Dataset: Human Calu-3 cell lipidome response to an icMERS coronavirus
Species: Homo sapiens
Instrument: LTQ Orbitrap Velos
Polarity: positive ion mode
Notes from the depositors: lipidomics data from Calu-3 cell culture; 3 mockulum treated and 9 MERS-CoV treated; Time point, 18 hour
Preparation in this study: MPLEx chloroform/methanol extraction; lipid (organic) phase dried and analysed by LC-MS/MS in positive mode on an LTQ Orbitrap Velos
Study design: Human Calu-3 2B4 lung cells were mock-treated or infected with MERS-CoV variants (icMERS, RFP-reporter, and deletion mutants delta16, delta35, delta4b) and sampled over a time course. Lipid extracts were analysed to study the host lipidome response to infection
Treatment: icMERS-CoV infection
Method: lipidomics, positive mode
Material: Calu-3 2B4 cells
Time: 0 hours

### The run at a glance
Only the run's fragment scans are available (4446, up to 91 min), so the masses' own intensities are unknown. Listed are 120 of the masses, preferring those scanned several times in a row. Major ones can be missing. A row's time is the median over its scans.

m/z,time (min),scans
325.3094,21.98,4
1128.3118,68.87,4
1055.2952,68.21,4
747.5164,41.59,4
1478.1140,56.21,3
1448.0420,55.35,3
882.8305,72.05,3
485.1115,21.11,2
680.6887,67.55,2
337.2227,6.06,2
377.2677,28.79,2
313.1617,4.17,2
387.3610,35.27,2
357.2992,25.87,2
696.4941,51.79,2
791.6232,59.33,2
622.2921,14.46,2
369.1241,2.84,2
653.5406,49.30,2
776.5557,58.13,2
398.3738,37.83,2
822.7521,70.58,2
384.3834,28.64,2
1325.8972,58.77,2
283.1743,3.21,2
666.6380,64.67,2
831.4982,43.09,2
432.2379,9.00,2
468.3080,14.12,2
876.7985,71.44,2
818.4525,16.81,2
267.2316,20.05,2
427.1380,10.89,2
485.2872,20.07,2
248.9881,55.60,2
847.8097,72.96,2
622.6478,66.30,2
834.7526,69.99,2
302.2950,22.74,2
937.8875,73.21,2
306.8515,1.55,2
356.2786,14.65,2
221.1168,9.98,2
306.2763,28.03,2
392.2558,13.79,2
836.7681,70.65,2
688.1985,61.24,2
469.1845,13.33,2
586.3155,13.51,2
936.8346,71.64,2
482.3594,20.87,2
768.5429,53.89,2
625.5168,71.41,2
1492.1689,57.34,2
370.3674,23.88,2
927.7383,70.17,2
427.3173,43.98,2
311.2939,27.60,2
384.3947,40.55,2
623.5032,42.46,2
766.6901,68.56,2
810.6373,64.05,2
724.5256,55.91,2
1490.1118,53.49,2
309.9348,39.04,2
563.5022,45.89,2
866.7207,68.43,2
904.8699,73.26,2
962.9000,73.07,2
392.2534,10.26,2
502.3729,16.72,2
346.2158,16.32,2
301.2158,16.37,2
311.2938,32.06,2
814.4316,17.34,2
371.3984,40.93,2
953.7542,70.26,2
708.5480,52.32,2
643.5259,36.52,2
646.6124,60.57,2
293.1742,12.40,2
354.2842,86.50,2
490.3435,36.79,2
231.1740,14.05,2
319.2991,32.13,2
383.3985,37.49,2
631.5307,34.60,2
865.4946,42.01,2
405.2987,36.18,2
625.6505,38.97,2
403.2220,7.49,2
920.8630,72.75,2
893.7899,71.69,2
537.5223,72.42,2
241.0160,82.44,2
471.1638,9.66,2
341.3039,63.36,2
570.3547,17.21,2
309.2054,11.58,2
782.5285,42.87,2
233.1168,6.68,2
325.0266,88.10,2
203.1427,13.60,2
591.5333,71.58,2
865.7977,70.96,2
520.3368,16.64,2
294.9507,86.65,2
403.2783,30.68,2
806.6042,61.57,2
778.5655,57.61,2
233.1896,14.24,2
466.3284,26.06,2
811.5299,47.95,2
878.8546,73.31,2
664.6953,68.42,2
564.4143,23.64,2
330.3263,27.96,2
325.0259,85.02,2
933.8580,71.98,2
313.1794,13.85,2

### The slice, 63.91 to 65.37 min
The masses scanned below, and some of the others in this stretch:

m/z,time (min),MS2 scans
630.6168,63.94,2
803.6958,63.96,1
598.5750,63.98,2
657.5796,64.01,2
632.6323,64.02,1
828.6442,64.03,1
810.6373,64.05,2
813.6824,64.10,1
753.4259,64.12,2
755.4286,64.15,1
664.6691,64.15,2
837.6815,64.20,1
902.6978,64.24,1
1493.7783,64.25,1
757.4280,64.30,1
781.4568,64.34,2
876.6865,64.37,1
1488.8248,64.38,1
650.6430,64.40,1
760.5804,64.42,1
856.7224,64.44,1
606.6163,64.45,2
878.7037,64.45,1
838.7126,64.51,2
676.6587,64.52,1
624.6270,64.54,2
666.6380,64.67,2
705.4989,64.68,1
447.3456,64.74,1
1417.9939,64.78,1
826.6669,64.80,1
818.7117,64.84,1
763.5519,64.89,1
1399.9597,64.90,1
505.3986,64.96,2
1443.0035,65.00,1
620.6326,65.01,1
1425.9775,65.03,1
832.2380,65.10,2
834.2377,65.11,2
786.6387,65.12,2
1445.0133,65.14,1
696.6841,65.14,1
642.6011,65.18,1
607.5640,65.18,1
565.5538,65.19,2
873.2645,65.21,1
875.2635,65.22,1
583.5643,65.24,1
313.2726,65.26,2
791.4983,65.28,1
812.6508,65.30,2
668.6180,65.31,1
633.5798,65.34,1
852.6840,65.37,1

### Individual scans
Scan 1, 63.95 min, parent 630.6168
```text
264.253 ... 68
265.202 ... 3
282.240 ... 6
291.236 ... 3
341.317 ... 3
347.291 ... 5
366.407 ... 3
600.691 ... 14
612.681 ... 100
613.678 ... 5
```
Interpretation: The ion is C42H80NO2+. This scan alone may not settle the call. Some main peaks are unassigned, so the spectrum may be mixed.

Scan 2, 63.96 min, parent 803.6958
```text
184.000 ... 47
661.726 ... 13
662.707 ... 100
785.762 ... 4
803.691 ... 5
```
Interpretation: Ion formula probably C46H96N2O6P+. This scan alone may not settle the call.

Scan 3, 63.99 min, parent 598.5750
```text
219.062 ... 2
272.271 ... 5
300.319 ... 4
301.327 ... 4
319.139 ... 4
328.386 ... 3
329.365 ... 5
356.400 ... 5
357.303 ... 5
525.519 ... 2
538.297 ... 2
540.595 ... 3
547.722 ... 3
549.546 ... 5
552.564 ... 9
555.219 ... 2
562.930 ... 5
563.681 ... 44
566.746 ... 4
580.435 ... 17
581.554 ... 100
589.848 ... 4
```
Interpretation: Ion formula probably C37H76NO4+.

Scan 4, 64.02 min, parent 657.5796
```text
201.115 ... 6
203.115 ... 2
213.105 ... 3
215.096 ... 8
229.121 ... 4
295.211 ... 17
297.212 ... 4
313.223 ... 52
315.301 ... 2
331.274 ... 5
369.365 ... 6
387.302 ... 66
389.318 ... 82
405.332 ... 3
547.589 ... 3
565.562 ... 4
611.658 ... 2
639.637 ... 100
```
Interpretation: The ion is C43H77O4+. This scan alone may not settle the call. Some main peaks are unassigned, so the spectrum may be mixed.

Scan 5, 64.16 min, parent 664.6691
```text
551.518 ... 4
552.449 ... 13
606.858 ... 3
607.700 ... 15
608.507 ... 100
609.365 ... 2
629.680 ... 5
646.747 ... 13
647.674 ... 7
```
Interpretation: Reads as inorganic or metal-containing ion.

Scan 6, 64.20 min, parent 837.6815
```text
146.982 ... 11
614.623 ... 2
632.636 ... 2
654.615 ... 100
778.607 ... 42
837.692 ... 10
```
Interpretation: Likely the lipid SM 42:1;O2 (C47H95N2O6P, [M+Na]+).
Peak formulas, by exact mass: 146.982 C2H5NaO4P+; 778.607 C44H86NNaO6P+ (C3H9N lost)

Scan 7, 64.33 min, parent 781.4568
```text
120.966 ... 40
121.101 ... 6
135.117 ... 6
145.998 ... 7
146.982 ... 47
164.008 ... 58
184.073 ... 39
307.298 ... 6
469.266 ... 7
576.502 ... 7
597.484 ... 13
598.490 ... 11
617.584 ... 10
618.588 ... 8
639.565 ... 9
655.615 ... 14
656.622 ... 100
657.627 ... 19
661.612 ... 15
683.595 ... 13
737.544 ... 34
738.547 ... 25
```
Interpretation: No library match. No confident formula. Small ions: 135.117 C10H15+, 121.101 C9H13+.

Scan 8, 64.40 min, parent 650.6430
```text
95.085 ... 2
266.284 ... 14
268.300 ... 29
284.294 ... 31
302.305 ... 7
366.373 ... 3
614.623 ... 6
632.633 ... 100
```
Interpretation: Tentatively the lipid Cer 42:1;O2 (C42H83NO3, [M+H]+).
Peak formulas, by exact mass: 266.284 C18H36N+; 268.300 C18H38N+; 284.294 C18H38NO+; 302.305 C18H40NO2+; 614.623 C42H80NO+ (2 H2O lost); 632.633 C42H82NO2+ (H2O lost)

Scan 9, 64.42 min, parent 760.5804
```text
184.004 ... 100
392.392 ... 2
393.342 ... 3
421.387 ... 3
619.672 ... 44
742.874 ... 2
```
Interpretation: Ion formula probably C42H83NO8P+. This scan alone may not settle the call.

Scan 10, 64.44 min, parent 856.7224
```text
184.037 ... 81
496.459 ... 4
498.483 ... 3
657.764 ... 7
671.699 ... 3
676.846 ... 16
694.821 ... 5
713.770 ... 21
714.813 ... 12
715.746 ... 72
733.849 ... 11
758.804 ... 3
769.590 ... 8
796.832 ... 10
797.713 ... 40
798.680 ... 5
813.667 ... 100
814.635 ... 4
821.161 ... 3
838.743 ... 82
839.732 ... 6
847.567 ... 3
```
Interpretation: Ion formula probably C50H98NO9+. This scan alone may not settle the call.

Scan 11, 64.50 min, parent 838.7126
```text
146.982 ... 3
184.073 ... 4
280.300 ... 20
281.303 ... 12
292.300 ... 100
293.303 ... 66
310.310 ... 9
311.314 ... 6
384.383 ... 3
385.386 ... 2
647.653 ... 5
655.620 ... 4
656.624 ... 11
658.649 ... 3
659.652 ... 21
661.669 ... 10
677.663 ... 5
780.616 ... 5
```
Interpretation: Tentatively the lipid HexCer 44:2;O2 (C50H95NO8, [M+H]+).
Peak formulas, by exact mass: 280.300 C19H38N+; 292.300 C20H38N+; 310.310 C20H40NO+; 656.624 C48H80+•

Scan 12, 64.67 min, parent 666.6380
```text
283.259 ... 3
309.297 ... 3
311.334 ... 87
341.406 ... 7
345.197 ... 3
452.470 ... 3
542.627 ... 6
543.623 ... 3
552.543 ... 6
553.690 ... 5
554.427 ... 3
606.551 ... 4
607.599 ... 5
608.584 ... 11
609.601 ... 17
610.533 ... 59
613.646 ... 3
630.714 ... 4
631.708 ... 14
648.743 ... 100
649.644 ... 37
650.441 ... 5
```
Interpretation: Ion formula probably C42H84NO4+.

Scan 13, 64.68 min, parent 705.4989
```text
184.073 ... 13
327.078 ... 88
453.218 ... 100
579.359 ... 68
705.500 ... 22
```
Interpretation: Ion formula probably C42H70N2NaO3S+. This scan alone may not settle the call.
Peak formulas, by exact mass: 453.218 C24H34N2NaO3S+; 579.359 C33H52N2NaO3S+ (C9H18 lost); 705.500 precursor

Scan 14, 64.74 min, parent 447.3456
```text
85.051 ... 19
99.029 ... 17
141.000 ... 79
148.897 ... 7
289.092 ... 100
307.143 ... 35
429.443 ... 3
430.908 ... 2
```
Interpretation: Ion formula probably C28H47O4+. This scan alone may not settle the call. Some main peaks are unassigned, so the spectrum may be mixed.

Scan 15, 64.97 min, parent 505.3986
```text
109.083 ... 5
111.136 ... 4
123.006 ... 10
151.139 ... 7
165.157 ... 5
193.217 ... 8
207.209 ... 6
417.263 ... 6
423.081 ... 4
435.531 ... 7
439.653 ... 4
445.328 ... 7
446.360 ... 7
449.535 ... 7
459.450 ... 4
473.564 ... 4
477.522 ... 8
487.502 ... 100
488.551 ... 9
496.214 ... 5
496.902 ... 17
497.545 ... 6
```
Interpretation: Ion formula probably C30H53N2O4+. This scan alone may not settle the call.

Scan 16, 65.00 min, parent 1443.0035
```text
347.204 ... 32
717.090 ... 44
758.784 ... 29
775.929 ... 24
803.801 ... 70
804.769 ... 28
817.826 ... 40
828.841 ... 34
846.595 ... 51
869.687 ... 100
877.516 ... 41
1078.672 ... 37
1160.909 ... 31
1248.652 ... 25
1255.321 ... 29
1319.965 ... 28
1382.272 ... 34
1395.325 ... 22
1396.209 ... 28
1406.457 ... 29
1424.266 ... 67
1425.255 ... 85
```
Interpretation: Ion formula probably C79H146NO17P2+. Some main peaks are unassigned, so the spectrum may be mixed.

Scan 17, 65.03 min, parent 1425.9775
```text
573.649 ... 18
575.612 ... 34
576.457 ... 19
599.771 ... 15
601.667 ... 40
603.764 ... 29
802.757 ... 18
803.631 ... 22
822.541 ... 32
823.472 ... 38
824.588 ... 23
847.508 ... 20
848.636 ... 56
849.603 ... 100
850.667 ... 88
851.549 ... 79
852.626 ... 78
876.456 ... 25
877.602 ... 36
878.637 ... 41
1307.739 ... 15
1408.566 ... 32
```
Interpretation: Ion formula probably C79H143O17P2+. This ion alone may not settle the call. Some main peaks are unassigned, so the spectrum may be mixed.

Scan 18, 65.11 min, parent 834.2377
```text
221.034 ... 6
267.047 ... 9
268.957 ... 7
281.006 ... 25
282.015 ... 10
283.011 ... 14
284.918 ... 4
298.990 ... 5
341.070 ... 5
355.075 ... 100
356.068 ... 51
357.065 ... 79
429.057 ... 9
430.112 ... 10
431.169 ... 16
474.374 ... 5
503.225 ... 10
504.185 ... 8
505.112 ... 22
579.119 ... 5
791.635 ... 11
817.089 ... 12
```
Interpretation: Reads as siloxane background ion. This scan alone may not settle the call.

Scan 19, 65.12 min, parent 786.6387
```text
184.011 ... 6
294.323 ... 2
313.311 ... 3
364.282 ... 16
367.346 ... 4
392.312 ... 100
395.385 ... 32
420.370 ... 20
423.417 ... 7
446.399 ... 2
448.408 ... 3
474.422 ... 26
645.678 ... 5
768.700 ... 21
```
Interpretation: Ion formula probably C45H89NO7P+. This scan alone may not settle the call.

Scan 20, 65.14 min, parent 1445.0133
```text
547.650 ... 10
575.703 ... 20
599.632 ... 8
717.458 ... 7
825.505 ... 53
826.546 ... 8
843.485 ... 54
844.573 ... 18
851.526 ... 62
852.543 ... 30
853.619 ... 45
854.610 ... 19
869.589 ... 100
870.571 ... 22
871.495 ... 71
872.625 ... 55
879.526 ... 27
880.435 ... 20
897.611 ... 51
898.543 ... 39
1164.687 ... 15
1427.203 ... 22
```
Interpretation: Ion formula probably C79H146NO17P2+. The selected precursor is its M+2 isotope peak.

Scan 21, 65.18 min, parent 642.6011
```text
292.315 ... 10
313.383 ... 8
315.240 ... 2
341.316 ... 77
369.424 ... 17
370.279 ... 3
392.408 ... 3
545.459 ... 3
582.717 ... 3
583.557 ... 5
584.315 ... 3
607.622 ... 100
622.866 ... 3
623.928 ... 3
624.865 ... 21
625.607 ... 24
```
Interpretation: Ion formula probably C39H80NO5+. This scan alone may not settle the call.

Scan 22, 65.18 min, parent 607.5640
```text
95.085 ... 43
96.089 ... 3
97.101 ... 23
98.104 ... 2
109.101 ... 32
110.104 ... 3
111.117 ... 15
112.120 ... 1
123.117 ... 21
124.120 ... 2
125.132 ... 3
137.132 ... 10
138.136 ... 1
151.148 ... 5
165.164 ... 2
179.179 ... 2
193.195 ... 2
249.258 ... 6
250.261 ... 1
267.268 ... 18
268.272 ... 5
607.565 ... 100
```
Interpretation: The ion is C39H75O4+. Class: Glycerolipids.
Peak formulas, by exact mass: 95.085 C7H11+; 97.101 C7H13+; 109.101 C8H13+; 111.117 C8H15+; 123.117 C9H15+; 125.132 C9H17+; 137.132 C10H17+; 151.148 C11H19+; 165.164 C12H21+; 249.258 C18H33+; 267.268 C18H35O+; 607.565 precursor

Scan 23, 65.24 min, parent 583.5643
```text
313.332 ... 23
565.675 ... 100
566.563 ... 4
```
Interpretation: Reads as inorganic or metal-containing ion.

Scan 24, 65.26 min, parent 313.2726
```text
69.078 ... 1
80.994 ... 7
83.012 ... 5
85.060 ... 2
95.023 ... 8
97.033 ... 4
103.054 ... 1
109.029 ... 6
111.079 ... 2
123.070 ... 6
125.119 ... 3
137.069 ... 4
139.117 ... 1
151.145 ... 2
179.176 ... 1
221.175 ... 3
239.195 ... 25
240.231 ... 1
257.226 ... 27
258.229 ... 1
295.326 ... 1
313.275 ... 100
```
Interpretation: Ion formula probably C19H37O3+.

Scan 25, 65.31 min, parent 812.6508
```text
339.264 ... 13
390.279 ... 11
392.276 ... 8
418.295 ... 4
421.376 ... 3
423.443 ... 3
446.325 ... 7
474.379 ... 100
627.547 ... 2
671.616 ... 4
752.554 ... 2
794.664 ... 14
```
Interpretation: The ion is C47H91NO7P+. This scan alone may not settle the call.

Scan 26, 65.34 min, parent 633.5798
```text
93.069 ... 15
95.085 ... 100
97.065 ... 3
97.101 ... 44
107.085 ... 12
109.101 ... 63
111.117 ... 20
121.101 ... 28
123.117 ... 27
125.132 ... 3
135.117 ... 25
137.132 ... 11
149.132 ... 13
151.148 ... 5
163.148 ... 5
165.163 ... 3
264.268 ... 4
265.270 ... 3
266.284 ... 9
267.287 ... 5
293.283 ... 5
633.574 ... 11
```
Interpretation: Ion formula probably C41H77O4+.
Peak formulas, by exact mass: 93.069 C7H9+; 95.085 C7H11+; 97.101 C7H13+; 107.085 C8H11+; 109.101 C8H13+; 111.117 C8H15+; 121.101 C9H13+; 123.117 C9H15+; 135.117 C10H15+; 137.132 C10H17+; 149.132 C11H17+; 151.148 C11H19+; 163.148 C12H19+; 293.283 C20H37O+; 633.574 precursor

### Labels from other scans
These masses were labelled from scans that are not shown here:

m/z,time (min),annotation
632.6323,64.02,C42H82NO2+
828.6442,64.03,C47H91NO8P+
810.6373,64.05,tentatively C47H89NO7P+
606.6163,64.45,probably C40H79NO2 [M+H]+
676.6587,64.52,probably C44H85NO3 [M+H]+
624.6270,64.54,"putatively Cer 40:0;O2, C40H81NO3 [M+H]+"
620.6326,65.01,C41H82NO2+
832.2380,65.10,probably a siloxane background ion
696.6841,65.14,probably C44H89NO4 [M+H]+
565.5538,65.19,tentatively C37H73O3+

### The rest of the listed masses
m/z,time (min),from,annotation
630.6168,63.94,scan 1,probably C42H80NO2+ (the spectrum may be mixed)
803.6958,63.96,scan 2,tentatively C46H96N2O6P+
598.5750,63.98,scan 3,tentatively C37H76NO4+
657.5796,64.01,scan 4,probably C43H77O4+ (the spectrum may be mixed)
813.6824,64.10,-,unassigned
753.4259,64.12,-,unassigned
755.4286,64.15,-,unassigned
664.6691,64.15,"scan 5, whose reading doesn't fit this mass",unassigned
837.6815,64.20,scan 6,"likely SM 42:1;O2, C47H95N2O6P [M+Na]+"
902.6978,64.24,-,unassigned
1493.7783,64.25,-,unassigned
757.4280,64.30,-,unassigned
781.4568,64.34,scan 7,unassigned
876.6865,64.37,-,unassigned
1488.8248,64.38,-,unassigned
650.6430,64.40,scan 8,"tentatively Cer 42:1;O2, C42H83NO3 [M+H]+"
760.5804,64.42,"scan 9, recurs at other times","tentatively C42H83NO8P+ (perhaps background, or a peak's tail)"
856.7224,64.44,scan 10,tentatively C50H98NO9+
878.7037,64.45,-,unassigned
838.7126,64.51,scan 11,"tentatively HexCer 44:2;O2, C50H95NO8 [M+H]+"
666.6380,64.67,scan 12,tentatively C42H84NO4+
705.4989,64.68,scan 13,tentatively C42H70N2NaO3S+
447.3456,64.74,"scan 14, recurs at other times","tentatively C28H47O4+ (the spectrum may be mixed) (perhaps background, or a peak's tail)"
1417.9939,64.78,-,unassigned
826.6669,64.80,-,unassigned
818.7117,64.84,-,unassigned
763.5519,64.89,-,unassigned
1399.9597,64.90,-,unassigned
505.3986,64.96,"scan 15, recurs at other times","tentatively C30H53N2O4+ (perhaps background, or a peak's tail)"
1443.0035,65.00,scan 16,tentatively C79H146NO17P2+ (the spectrum may be mixed)
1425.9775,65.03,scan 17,tentatively C79H143O17P2+ (the spectrum may be mixed)
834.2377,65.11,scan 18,probably a siloxane background ion
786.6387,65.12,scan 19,tentatively C45H89NO7P+
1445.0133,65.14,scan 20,perhaps an isotope peak of C79H146NO17P2+
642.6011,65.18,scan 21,tentatively C39H80NO5+
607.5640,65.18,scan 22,C39H75O4+
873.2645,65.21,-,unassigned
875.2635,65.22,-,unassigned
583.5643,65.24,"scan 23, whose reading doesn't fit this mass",unassigned
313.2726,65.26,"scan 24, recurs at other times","tentatively C19H37O3+ (perhaps background, or a peak's tail)"
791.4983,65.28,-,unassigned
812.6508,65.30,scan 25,probably C47H91NO7P+
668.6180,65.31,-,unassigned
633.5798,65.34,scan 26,tentatively C41H77O4+
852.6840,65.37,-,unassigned